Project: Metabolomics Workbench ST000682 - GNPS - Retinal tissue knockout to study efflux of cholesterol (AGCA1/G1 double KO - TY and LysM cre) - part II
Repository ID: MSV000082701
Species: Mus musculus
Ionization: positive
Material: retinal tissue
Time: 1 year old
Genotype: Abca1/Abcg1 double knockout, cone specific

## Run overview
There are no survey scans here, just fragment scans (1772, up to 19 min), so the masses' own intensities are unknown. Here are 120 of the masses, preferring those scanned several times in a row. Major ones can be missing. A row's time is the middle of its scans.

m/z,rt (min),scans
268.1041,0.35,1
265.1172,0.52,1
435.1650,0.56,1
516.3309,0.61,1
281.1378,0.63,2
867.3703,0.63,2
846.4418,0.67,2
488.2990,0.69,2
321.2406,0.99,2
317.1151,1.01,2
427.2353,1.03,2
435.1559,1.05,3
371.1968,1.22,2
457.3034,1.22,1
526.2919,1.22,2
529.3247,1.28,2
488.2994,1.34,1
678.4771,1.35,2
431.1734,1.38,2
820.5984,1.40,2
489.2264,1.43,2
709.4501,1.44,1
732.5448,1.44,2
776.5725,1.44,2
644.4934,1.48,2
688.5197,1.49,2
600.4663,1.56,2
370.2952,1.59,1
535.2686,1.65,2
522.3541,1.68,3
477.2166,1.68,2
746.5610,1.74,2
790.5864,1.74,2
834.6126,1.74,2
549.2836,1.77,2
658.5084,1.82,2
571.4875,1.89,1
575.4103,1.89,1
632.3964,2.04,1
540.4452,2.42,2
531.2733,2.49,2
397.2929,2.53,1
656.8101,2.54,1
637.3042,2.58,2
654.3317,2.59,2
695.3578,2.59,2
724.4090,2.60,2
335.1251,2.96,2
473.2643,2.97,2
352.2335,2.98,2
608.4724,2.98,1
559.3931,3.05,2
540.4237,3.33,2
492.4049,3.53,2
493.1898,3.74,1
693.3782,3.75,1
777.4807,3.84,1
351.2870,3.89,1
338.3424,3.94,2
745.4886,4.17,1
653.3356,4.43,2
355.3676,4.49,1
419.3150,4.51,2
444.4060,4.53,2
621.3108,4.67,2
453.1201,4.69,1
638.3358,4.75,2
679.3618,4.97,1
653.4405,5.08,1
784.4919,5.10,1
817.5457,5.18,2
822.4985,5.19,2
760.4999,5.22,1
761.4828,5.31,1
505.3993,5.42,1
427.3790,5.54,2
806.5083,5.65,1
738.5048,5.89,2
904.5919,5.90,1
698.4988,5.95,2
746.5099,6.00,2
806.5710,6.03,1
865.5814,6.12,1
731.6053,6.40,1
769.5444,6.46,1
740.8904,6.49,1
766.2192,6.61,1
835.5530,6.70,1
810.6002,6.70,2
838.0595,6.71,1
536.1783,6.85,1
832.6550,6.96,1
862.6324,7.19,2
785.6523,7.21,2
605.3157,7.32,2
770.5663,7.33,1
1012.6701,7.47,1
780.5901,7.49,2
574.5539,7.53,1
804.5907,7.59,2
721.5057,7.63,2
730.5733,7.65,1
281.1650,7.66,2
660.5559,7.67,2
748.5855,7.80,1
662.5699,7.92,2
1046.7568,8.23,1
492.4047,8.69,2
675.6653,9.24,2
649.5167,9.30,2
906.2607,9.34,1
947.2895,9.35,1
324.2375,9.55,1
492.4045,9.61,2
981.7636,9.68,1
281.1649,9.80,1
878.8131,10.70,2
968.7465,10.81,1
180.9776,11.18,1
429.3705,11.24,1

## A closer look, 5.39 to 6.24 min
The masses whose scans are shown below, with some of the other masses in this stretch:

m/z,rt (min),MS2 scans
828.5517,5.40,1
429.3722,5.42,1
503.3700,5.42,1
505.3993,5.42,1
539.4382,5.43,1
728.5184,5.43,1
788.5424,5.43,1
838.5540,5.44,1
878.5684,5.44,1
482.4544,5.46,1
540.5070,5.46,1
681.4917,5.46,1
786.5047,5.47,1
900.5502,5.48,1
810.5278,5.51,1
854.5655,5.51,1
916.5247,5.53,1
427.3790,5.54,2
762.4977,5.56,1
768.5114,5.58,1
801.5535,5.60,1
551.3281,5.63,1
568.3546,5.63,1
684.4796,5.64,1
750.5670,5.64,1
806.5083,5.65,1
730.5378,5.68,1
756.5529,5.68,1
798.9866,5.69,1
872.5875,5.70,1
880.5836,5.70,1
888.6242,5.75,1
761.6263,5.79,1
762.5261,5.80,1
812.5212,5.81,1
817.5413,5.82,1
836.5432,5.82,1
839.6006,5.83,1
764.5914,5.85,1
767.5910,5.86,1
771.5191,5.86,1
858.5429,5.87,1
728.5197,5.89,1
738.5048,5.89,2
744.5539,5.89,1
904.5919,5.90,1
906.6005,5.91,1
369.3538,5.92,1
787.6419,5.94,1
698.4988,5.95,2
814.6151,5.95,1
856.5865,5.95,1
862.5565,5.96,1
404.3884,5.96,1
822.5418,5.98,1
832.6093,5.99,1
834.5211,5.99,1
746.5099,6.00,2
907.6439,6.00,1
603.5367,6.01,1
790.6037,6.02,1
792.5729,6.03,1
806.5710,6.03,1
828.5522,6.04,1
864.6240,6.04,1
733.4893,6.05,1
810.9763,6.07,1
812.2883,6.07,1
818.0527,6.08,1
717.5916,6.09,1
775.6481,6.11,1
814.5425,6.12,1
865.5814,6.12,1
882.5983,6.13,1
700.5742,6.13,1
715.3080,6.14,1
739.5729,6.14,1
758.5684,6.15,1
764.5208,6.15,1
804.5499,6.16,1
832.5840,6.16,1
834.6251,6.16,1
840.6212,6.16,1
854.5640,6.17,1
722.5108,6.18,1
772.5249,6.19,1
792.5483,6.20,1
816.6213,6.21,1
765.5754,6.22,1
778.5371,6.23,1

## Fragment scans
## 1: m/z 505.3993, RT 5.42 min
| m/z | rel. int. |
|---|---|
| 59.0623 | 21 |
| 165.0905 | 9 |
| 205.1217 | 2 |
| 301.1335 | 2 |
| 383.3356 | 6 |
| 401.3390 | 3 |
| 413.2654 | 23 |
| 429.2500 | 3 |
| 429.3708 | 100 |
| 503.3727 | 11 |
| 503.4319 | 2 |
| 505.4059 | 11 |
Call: Ranked ion formulas (unconfirmed): C30H53N2O4+ 0.22.

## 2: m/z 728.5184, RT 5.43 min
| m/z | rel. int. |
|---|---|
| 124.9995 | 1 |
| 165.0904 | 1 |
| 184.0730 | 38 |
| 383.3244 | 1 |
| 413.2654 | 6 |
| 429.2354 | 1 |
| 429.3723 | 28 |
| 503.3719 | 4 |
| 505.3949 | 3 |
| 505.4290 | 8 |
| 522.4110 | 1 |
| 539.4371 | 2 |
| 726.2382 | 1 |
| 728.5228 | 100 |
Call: [M+H]+ of PC 32:3, C40H74NO8P (rule-based lipid annotation). Only the total of carbons and double bonds is known.
Fragment ions: m/z 184.0730 C5H15NO4P+ | m/z 413.2654 C19H42O7P+ | m/z 429.3723 C29H49O2+ | m/z 503.3719 C31H51O5+ | m/z 728.5228 precursor

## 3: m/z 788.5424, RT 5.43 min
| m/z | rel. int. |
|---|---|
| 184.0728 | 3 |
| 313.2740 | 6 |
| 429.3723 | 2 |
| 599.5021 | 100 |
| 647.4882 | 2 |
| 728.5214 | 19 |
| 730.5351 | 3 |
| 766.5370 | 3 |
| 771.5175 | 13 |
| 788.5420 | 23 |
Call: phosphatidylglycerol (or its isomer BMP); PG 36:4; C42H75O10P; [M+NH4]+. Only the total of carbons and double bonds is known.
Fragment ions: m/z 313.2740 C19H37O3+ | m/z 599.5021 C39H67O4+ | m/z 728.5214 C40H75NO8P+ (loss of C2H4O2) | m/z 771.5175 C42H76O10P+ (loss of NH3) | m/z 788.5420 precursor

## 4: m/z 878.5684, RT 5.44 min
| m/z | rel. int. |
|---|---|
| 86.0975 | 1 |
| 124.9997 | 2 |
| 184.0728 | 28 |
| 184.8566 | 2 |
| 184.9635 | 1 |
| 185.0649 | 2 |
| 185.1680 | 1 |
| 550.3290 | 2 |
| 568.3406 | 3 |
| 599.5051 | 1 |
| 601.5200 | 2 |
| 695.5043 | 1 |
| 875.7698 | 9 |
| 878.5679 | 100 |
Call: phosphatidylcholine; PC 44:12; C52H80NO8P; [M+H]+.
Fragment ions: m/z 124.9997 C2H6O4P+ | m/z 184.0728 C5H15NO4P+ | m/z 550.3290 C30H49NO6P+ | m/z 601.5200 C39H69O4+ | m/z 878.5679 precursor

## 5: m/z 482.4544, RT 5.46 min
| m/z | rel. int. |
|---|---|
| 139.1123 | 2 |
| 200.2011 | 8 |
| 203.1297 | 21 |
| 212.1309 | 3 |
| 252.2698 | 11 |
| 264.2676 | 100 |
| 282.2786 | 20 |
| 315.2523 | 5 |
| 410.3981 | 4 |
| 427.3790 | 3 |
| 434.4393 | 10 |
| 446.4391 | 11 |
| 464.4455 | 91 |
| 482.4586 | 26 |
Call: The fragments point to ceramide: Cer 18:1;O2/12:0, C30H59NO3, [M+H]+.
Fragment ions: m/z 200.2011 C12H26NO+ | m/z 252.2698 C17H34N+ | m/z 264.2676 C18H34N+ | m/z 282.2786 C18H36NO+ | m/z 464.4455 C30H58NO2+ (loss of H2O) | m/z 482.4586 precursor

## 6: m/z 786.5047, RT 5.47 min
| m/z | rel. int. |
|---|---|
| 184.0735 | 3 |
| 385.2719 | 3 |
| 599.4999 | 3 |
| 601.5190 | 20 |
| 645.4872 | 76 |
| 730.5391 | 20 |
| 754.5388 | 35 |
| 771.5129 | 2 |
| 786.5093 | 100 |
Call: phosphatidylethanolamine; PE 40:9; C45H72NO8P; [M+H]+.
Fragment ions: m/z 601.5190 C39H69O4+ | m/z 645.4872 C43H65O4+ | m/z 786.5093 precursor

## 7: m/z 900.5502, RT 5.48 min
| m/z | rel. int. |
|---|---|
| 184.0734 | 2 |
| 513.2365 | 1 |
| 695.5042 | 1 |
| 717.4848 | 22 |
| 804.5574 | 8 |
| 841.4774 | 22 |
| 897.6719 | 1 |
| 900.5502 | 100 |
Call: Comes out with scan 4, and together they fit one molecule, C52H80NO8P, as [M+H]+ there and [M+Na]+ here. Probably PC 44:12, C52H80NO8P, as [M+Na]+. A better scan would help confirm this. (p = 0.77).
Fragment ions: m/z 841.4774 C49H71NaO8P+ (loss of C3H9N) | m/z 900.5502 precursor

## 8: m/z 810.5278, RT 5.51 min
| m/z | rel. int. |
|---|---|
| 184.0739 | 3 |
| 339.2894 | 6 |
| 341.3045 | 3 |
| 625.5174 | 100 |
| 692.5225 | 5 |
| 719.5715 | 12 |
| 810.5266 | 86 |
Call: Lipid: PS 38:5 (C44H76NO10P, [M+H]+). Only the total of carbons and double bonds is known.
Fragment ions: m/z 339.2894 C21H39O3+ | m/z 719.5715 C43H77NO7+• | m/z 810.5266 precursor

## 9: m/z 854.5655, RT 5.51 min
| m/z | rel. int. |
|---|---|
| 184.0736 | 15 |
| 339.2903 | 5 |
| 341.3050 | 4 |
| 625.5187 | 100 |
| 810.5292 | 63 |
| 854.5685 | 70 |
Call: Best ion formula, uncertain: C50H81NO8P+. A better scan would help confirm this. (p = 0.72).
Fragment ions: m/z 184.0736 C5H15NO4P+ | m/z 339.2903 C21H39O3+ | m/z 854.5685 precursor

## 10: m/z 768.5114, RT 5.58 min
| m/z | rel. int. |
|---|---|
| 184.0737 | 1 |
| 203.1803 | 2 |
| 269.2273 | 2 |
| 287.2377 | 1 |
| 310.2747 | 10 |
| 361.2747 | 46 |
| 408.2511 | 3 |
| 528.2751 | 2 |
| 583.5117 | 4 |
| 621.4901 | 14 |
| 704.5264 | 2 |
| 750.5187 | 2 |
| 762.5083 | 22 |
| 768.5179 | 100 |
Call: A weak lead: PS O-36:5, C42H74NO9P, [M+H]+. (p = 0.52).
Fragment ions: m/z 310.2747 C19H36NO2+ | m/z 361.2747 C23H37O3+ | m/z 408.2511 C19H39NO6P+ | m/z 528.2751 C26H43NO8P+ | m/z 583.5117 C39H67O3+ | m/z 621.4901 C41H65O4+ | m/z 768.5179 precursor

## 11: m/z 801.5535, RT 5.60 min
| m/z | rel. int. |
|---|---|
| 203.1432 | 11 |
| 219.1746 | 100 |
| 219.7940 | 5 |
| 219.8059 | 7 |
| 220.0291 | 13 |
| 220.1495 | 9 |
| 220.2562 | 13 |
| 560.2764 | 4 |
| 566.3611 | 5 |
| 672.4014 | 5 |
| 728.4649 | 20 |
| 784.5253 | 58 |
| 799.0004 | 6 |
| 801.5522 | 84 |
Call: Tentatively Irganox 3114, CC(C)(C)c1cc(Cn2c(=O)n(Cc3cc(C(C)(C)C)c(O)c(C(C)(C)C)c3)c(=O)n(Cc3cc(C(C)(C)C)c(O)c(C(C)(C)C)c3)c2=O)cc(C(C)(C)C)c1O (C48H69N3O6, [M+NH4]+). (p = 0.66). Likely class: Benzene and substituted derivatives.
Chance of each structure for C48H69N3O6 [M+NH4]+: Irganox 3114, CC(C)(C)c1cc(Cn2c(=O)n(Cc3cc(C(C)(C)C)c(O)c(C(C)(C)C)c3)c(=O)n(Cc3cc(C(C)(C)C)c(O)c(C(C)(C)C)c3)c2=O)cc(C(C)(C)C)c1O: 0.66 | none of these: 0.34
Fragment ions: m/z 203.1432 C14H19O+ | m/z 219.1746 C15H23O+ | m/z 560.2764 C32H38N3O6+ | m/z 672.4014 C40H54N3O6+ | m/z 728.4649 C44H62N3O6+ (loss of C4H11N) | m/z 784.5253 C48H70N3O6+ (loss of NH3) | m/z 801.5522 precursor

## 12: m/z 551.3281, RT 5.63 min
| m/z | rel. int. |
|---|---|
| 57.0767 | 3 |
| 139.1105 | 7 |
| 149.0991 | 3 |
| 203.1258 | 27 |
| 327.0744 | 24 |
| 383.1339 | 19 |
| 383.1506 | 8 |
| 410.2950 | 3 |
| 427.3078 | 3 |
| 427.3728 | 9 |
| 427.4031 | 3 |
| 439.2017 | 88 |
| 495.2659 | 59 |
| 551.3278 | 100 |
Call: Likely formula C34H47O4P ([M+H]+, ion C34H48O4P+). (p = 0.84). Likely class: Organic phosphoric acids and derivatives. A better scan would help confirm this.
Chance of each structure for C34H47O4P [M+H]+: bis(2,4-ditert-butylphenyl) phenyl phosphate, CC(C)(C)c1ccc(OP(=O)(Oc2ccccc2)Oc2ccc(C(C)(C)C)cc2C(C)(C)C)c(C(C)(C)C)c1: 0.44 | none of these: 0.56
Fragment ions: m/z 439.2017 C26H32O4P+ | m/z 495.2659 C30H40O4P+ (loss of C4H8) | m/z 551.3278 precursor

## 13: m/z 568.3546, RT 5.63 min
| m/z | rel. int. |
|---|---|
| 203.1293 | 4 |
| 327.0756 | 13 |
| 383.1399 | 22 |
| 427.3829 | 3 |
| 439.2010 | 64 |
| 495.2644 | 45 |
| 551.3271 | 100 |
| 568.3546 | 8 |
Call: Comes out with scan 12, and the two masses fit one molecule, C34H47O4P, as [M+H]+ there and [M+NH4]+ here. So this ion is probably C34H51NO4P+.
Chance of each structure for C34H47O4P [M+NH4]+: bis(2,4-ditert-butylphenyl) phenyl phosphate, CC(C)(C)c1ccc(OP(=O)(Oc2ccccc2)Oc2ccc(C(C)(C)C)cc2C(C)(C)C)c(C(C)(C)C)c1: 0.22 | CC(C)(C)c1ccc(OP(=O)(Oc2ccc(C(C)(C)C)cc2)Oc2ccc(C(C)(C)C)cc2C(C)(C)C)cc1 (in silico): 0.12 | none of these: 0.66
Fragment ions: m/z 383.1399 C22H24O4P+ | m/z 495.2644 C30H40O4P+ (loss of C4H11N) | m/z 551.3271 C34H48O4P+ (loss of NH3) | m/z 568.3546 precursor

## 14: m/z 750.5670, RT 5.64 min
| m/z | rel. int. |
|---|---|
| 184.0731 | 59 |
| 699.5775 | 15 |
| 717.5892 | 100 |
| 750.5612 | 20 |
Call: Best ion formula, uncertain: C40H81NO9P+. Much of the strong signal is not assigned to this ion.

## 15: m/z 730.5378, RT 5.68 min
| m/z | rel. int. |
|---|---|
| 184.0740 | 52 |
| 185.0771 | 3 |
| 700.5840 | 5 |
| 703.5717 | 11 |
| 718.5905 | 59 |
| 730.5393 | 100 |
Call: phosphatidylcholine; PC 32:2; C40H76NO8P; [M+H]+. Sum composition; the individual chains are not resolved.
Fragment ions: m/z 184.0740 C5H15NO4P+ | m/z 730.5393 precursor

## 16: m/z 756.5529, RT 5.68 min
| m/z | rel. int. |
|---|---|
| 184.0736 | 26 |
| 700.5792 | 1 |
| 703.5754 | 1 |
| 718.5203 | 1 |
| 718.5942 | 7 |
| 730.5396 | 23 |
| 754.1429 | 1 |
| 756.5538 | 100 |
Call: PC 34:3, C42H78NO8P, [M+H]+; phosphatidylcholine by its class-specific fragments. Only the total of carbons and double bonds is known.
Fragment ions: m/z 184.0736 C5H15NO4P+ | m/z 730.5396 C40H77NO8P+ (loss of C2H2) | m/z 756.5538 precursor

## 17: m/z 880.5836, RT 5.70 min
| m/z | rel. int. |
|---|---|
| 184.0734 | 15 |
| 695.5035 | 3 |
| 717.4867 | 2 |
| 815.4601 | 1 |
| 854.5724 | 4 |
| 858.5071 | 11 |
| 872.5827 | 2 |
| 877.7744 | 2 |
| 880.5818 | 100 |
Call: Lipid: PC 44:11 (C52H82NO8P, [M+H]+). Sum composition; the individual chains are not resolved.
Fragment ions: m/z 184.0734 C5H15NO4P+ | m/z 854.5724 C50H81NO8P+ (loss of C2H2) | m/z 880.5818 precursor

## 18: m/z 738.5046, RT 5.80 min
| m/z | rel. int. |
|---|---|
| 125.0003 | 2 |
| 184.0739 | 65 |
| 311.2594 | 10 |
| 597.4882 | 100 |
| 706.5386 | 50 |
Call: Ion formula C41H73NO8P+; adduct and structure open. (p = 0.99). Likely class: Glycerophospholipids.
Fragment ions: m/z 184.0739 C5H15NO4P+ | m/z 311.2594 C19H35O3+ | m/z 597.4882 C39H65O4+

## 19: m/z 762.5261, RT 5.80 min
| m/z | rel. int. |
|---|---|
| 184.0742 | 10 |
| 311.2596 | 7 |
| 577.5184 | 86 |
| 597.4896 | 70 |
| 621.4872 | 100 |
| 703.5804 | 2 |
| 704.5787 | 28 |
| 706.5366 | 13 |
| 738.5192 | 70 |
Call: PS 34:1, C40H76NO10P, [M+H]+; phosphatidylserine by its class-specific fragments.
Fragment ions: m/z 311.2596 C19H35O3+ | m/z 577.5184 C37H69O4+ | m/z 597.4896 C39H65O4+ | m/z 621.4872 C34H70O7P+ | m/z 706.5366 C38H77NO8P+ (loss of C2O2)

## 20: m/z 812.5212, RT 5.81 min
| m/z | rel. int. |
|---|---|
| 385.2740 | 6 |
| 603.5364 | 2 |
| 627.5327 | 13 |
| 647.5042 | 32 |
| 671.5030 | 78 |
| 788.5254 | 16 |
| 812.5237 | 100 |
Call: Lipid: PE 42:10 (C47H74NO8P, [M+H]+).
Fragment ions: m/z 385.2740 C25H37O3+ | m/z 627.5327 C41H71O4+ | m/z 671.5030 C45H67O4+ | m/z 812.5237 precursor

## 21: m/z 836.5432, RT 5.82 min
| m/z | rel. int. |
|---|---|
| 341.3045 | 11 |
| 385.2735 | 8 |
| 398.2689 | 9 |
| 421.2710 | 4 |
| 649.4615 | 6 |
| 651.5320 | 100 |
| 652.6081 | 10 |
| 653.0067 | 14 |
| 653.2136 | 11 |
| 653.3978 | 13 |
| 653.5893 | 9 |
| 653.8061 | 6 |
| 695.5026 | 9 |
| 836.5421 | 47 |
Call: [M+H]+ of PS 40:6, C46H78NO10P (rule-based lipid annotation).
Fragment ions: m/z 341.3045 C21H41O3+ | m/z 421.2710 C21H42O6P+ | m/z 649.4615 C38H66O6P+ | m/z 653.5893 C44H77O3+ | m/z 695.5026 C40H72O7P+ | m/z 836.5421 precursor

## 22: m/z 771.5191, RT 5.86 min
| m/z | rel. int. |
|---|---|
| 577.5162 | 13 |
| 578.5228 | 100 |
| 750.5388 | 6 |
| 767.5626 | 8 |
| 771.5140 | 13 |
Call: Best ion formula, uncertain: C40H77NaO10P+.

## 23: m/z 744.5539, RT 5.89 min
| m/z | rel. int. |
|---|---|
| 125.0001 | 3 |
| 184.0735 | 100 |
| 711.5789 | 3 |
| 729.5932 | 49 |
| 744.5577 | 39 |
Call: Best ion formula, uncertain: C41H79NO8P+.
Fragment ions: m/z 184.0735 C5H15NO4P+ | m/z 744.5577 precursor

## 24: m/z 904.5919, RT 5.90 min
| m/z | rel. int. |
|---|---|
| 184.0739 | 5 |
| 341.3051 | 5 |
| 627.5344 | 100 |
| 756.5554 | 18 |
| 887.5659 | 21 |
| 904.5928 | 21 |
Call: Level 3: PI 38:4 | C47H83O13P | [M+NH4]+.
Fragment ions: m/z 341.3051 C21H41O3+ | m/z 627.5344 C41H71O4+ | m/z 756.5554 C42H79NO8P+ | m/z 887.5659 C47H84O13P+ (loss of NH3) | m/z 904.5928 precursor

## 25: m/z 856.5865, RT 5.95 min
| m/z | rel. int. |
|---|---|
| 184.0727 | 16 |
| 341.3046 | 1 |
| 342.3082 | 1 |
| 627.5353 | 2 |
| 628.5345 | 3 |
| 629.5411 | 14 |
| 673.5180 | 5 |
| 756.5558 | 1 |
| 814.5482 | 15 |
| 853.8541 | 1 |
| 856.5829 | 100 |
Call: PC 42:9, C50H82NO8P, [M+H]+; phosphatidylcholine by its class-specific fragments. Only the total of carbons and double bonds is known.
Fragment ions: m/z 184.0727 C5H15NO4P+ | m/z 627.5353 C41H71O4+ | m/z 814.5482 C48H79O8P+• | m/z 856.5829 precursor

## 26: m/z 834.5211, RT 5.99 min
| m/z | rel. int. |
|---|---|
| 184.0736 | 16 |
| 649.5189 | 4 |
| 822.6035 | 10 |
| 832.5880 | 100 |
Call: Best ion formula, uncertain: C44H78NNaO10P+. A better scan would help confirm this. Much of the strong signal is not assigned to this ion.

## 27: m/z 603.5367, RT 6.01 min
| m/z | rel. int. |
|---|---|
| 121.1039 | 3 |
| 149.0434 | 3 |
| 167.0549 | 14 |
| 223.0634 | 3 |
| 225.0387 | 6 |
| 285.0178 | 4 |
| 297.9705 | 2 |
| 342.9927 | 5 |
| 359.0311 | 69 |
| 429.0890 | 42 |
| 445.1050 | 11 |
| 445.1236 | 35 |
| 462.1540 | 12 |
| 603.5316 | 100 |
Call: Likely siloxane background ion. (p = 0.95)

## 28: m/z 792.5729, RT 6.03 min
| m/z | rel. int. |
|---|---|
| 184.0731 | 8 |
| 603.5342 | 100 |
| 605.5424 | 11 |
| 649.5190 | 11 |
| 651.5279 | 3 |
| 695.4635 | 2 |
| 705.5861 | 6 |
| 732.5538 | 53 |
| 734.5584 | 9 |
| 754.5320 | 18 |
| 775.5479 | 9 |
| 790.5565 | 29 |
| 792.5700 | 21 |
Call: Ion formula C42H83NO10P+; adduct and structure open. (p = 0.98). Likely class: Glycerophospholipids.
Fragment ions: m/z 184.0731 C5H15NO4P+ | m/z 603.5342 C39H71O4+ | m/z 649.5190 C36H74O7P+ | m/z 732.5538 C40H79NO8P+ (loss of C2H4O2) | m/z 775.5479 C42H80O10P+ (loss of NH3) | m/z 792.5700 precursor

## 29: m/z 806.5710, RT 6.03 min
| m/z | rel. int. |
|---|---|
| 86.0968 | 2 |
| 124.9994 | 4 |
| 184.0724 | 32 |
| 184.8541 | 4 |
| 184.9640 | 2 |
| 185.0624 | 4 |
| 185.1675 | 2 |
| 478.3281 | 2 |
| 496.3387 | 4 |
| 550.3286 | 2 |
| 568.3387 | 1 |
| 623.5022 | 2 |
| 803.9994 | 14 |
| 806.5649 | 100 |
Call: Level 3: PC 38:6 | C46H80NO8P | [M+H]+.
Fragment ions: m/z 86.0968 C5H12N+ | m/z 124.9994 C2H6O4P+ | m/z 184.0724 C5H15NO4P+ | m/z 478.3281 C24H49NO6P+ | m/z 496.3387 C24H51NO7P+ | m/z 550.3286 C30H49NO6P+ | m/z 806.5649 precursor

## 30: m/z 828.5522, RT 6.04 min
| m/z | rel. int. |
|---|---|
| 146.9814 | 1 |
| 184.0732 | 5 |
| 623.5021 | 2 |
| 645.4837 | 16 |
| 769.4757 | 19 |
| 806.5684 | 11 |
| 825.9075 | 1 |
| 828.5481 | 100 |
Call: Elutes with scan 29, and together they fit one molecule, C46H80NO8P, as [M+H]+ there and [M+Na]+ here. That would make the ion C46H80NNaO8P+.
Fragment ions: m/z 769.4757 C43H71NaO8P+ (loss of C3H9N) | m/z 828.5481 precursor

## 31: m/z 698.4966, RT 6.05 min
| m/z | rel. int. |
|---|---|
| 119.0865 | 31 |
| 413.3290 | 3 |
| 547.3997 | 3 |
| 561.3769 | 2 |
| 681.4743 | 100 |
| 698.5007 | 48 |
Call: Best ion formula, uncertain: C42H68NO7+. (p = 0.58).
Chance of each structure for C42H64O7 [M+NH4]+: CCCCCCCCCCCCCCCCCC(=O)OCC(O)C1OC(c2ccc(C)c(C)c2)OC2COC(c3ccc(C)c(C)c3)OC21: 0.14 | none of these: 0.86
Fragment ions: m/z 119.0865 C9H11+ | m/z 681.4743 C42H65O7+ (loss of NH3) | m/z 698.5007 precursor

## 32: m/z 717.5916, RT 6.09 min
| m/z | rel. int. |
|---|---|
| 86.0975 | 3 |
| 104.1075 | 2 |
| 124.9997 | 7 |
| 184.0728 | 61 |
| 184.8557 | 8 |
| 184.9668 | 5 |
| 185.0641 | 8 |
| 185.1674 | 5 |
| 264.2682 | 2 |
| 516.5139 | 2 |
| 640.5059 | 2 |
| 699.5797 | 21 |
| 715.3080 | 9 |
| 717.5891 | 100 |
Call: [M+H]+ of SM 35:1;O2, C40H81N2O6P (rule-based lipid annotation). Only the total of carbons and double bonds is known.
Fragment ions: m/z 86.0975 C5H12N+ | m/z 124.9997 C2H6O4P+ | m/z 184.0728 C5H15NO4P+ | m/z 699.5797 C40H80N2O5P+ (loss of H2O) | m/z 717.5891 precursor

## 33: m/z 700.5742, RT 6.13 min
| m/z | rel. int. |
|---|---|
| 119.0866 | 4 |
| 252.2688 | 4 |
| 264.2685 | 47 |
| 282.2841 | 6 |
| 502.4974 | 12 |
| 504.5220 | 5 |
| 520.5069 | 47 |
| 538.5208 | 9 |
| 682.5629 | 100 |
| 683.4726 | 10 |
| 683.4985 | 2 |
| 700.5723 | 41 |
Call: The fragments point to hexosylceramide: HexCer 18:1;O2/16:0, C40H77NO8, [M+H]+. Double-bond positions are not determined.
Fragment ions: m/z 252.2688 C17H34N+ | m/z 264.2685 C18H34N+ | m/z 502.4974 C34H64NO+ | m/z 520.5069 C34H66NO2+ | m/z 538.5208 C34H68NO3+ | m/z 682.5629 C40H76NO7+ (loss of H2O) | m/z 700.5723 precursor

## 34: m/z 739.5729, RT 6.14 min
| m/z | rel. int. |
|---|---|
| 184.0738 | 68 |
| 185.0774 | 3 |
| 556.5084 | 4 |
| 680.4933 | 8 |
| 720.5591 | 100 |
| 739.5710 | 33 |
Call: Comes out with scan 32, and together they fit one molecule, C40H81N2O6P, as [M+H]+ there and [M+Na]+ here. So this ion is probably C40H81N2NaO6P+.

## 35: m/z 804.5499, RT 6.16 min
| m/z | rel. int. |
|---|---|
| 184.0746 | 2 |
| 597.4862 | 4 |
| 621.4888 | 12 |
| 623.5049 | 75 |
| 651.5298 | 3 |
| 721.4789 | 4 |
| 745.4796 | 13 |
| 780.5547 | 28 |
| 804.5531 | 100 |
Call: Likely formula C44H80NO8P ([M+Na]+, ion C44H80NNaO8P+). (p = 0.71). Likely class: Glycerophospholipids. A better scan would help confirm this.
Fragment ions: m/z 745.4796 C41H71NaO8P+ (loss of C3H9N) | m/z 804.5531 precursor

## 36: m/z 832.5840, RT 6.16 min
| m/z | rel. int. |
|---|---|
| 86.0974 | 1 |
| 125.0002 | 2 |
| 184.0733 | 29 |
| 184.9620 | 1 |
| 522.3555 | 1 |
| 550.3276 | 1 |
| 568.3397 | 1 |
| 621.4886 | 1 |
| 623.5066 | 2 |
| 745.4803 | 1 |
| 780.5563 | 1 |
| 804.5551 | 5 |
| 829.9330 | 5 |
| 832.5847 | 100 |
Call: Lipid: PC 40:7 (C48H82NO8P, [M+H]+). Only the total of carbons and double bonds is known.
Fragment ions: m/z 125.0002 C2H6O4P+ | m/z 184.0733 C5H15NO4P+ | m/z 623.5066 C41H67O4+ | m/z 745.4803 C43H70O8P+ (loss of C5H13N) | m/z 780.5563 C44H79NO8P+ (loss of C4H4) | m/z 804.5551 C46H79NO8P+ (loss of C2H4) | m/z 832.5847 precursor

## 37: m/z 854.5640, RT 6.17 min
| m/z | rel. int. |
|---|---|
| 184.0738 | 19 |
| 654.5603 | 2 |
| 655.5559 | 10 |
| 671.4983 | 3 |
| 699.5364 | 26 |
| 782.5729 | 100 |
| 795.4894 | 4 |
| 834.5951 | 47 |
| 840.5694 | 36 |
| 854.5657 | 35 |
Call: Elutes with scan 36, and the two masses fit one molecule, C48H82NO8P, as [M+H]+ there and [M+Na]+ here. Probably PC 40:7, C48H82NO8P, as [M+Na]+. This ion alone may not settle the call. (p = 0.88).
Fragment ions: m/z 782.5729 C44H81NO8P+ (loss of C4HNa) | m/z 854.5657 precursor

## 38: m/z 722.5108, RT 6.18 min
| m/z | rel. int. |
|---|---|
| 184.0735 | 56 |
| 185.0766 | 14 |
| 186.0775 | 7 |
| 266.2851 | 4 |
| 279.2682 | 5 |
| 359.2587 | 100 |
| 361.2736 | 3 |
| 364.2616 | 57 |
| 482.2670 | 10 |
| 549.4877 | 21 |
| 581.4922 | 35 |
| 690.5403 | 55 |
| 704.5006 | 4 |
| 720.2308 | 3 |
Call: Ion formula C41H73NO7P+; adduct and structure open. (p = 0.99). Likely class: Glycerophospholipids.
Fragment ions: m/z 184.0735 C5H15NO4P+ | m/z 279.2682 C19H35O+ | m/z 359.2587 C23H35O3+ | m/z 364.2616 C18H39NO4P+ | m/z 482.2670 C25H41NO6P+ | m/z 549.4877 C35H65O4+ | m/z 581.4922 C39H65O3+ | m/z 704.5006 C41H71NO6P+ (loss of H2O)

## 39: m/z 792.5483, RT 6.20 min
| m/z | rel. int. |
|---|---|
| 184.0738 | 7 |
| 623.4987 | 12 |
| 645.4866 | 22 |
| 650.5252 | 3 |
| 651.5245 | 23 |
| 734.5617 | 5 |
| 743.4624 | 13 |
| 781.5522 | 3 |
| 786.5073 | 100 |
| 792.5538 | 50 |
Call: Best ion formula, uncertain: C45H79NO8P+. A better scan would help confirm this. Much of the strong signal is not assigned to this ion.

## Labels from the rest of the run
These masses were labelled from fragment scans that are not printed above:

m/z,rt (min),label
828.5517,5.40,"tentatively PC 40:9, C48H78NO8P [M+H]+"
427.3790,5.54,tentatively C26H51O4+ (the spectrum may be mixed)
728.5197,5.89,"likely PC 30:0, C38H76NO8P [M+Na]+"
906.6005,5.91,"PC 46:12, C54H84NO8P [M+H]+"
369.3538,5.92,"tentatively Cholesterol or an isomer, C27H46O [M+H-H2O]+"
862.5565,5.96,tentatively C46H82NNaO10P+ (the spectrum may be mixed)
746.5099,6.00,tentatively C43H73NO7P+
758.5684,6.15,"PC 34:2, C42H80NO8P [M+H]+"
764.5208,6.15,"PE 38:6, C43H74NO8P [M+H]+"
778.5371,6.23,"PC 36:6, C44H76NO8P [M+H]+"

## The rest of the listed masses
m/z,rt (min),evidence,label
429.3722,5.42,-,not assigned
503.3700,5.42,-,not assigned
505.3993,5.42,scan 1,not assigned
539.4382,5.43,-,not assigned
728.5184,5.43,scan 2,"PC 32:3, C40H74NO8P [M+H]+"
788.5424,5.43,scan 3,"PG 36:4 or its isomer BMP, C42H75O10P [M+NH4]+"
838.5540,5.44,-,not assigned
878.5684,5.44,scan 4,"PC 44:12, C52H80NO8P [M+H]+"
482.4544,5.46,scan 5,"Cer 18:1;O2/12:0, C30H59NO3 [M+H]+"
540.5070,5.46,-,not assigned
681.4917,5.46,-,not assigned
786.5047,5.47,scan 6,"PE 40:9, C45H72NO8P [M+H]+"
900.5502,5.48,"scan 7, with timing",probably [M+Na]+ of the molecule that gives 878.5684 (PC 44:12)
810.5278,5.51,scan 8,"PS 38:5, C44H76NO10P [M+H]+"
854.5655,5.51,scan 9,tentatively C50H81NO8P+
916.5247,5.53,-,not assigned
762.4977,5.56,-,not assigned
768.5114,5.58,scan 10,"tentatively PS O-36:5, C42H74NO9P [M+H]+"
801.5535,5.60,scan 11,"tentatively Irganox 3114, C48H69N3O6 [M+NH4]+, usually a lab contaminant"
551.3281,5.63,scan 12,probably C34H47O4P [M+H]+
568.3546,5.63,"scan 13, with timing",probably [M+NH4]+ of the molecule that gives 551.3281 (C34H47O4P)
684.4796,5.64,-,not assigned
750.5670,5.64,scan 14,tentatively C40H81NO9P+ (the spectrum may be mixed)
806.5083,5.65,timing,"probably [M+Na]+ of the molecule that gives 801.5535 (tentatively Irganox 3114), usually a lab contaminant"
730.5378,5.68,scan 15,"PC 32:2, C40H76NO8P [M+H]+"
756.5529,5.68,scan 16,"PC 34:3, C42H78NO8P [M+H]+"
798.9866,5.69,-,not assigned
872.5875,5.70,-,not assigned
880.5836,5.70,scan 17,"PC 44:11, C52H82NO8P [M+H]+"
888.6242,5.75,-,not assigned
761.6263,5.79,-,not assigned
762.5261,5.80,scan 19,"PS 34:1, C40H76NO10P [M+H]+"
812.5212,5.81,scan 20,"PE 42:10, C47H74NO8P [M+H]+"
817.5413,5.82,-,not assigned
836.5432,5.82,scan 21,"PS 40:6, C46H78NO10P [M+H]+"
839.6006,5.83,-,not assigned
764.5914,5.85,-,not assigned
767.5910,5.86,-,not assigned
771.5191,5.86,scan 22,tentatively C40H77NaO10P+
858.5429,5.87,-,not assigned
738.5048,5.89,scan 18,C41H73NO8P+
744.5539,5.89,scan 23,tentatively C41H79NO8P+
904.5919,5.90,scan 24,"PI 38:4, C47H83O13P [M+NH4]+"
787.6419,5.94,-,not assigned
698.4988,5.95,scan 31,tentatively C42H68NO7+
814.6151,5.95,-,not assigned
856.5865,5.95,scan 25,"PC 42:9, C50H82NO8P [M+H]+"
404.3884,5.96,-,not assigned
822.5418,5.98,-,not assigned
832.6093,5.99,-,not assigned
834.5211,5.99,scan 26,tentatively C44H78NNaO10P+ (the spectrum may be mixed)
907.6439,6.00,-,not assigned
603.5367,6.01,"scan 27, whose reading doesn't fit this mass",not assigned
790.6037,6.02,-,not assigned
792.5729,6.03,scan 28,C42H83NO10P+
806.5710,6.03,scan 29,"PC 38:6, C46H80NO8P [M+H]+"
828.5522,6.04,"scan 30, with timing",probably [M+Na]+ of the molecule that gives 806.5710 (PC 38:6)
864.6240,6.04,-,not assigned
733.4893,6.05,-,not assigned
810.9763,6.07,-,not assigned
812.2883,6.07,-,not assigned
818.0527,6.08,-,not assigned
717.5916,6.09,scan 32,"SM 35:1;O2, C40H81N2O6P [M+H]+"
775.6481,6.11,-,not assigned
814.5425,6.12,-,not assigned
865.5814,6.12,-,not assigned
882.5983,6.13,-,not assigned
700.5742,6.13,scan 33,"HexCer 18:1;O2/16:0, C40H77NO8 [M+H]+"
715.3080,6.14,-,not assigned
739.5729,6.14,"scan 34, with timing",probably [M+Na]+ of the molecule that gives 717.5916 (SM 35:1;O2)
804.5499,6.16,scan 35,probably C44H80NO8P [M+Na]+
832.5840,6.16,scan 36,"PC 40:7, C48H82NO8P [M+H]+"
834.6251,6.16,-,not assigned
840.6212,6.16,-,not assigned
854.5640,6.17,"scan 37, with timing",probably [M+Na]+ of the molecule that gives 832.5840 (PC 40:7)
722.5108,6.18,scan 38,C41H73NO7P+
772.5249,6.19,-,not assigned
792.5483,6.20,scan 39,tentatively C45H79NO8P+ (the spectrum may be mixed)
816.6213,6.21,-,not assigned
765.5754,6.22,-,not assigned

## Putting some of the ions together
- At 5.44 min, 2 masses probably come from one molecule, PC 44:12 (C52H80NO8P): 878.5684 [M+H]+ and 900.5502 [M+Na]+.
- At 5.60 min, 2 masses probably come from one molecule, tentatively Irganox 3114 (C48H69N3O6), usually a lab contaminant: 801.5535 [M+NH4]+ and 806.5083 [M+Na]+.
- At 5.63 min, 2 masses probably come from one molecule, C34H47O4P: 551.3281 [M+H]+ and 568.3546 [M+NH4]+.
- At 6.03 min, 2 masses probably come from one molecule, PC 38:6 (C46H80NO8P): 806.5710 [M+H]+ and 828.5522 [M+Na]+.
- At 6.09 min, 2 masses probably come from one molecule, SM 35:1;O2 (C40H81N2O6P): 717.5916 [M+H]+ and 739.5729 [M+Na]+.
- At 6.16 min, 2 masses probably come from one molecule, PC 40:7 (C48H82NO8P): 832.5840 [M+H]+ and 854.5640 [M+Na]+.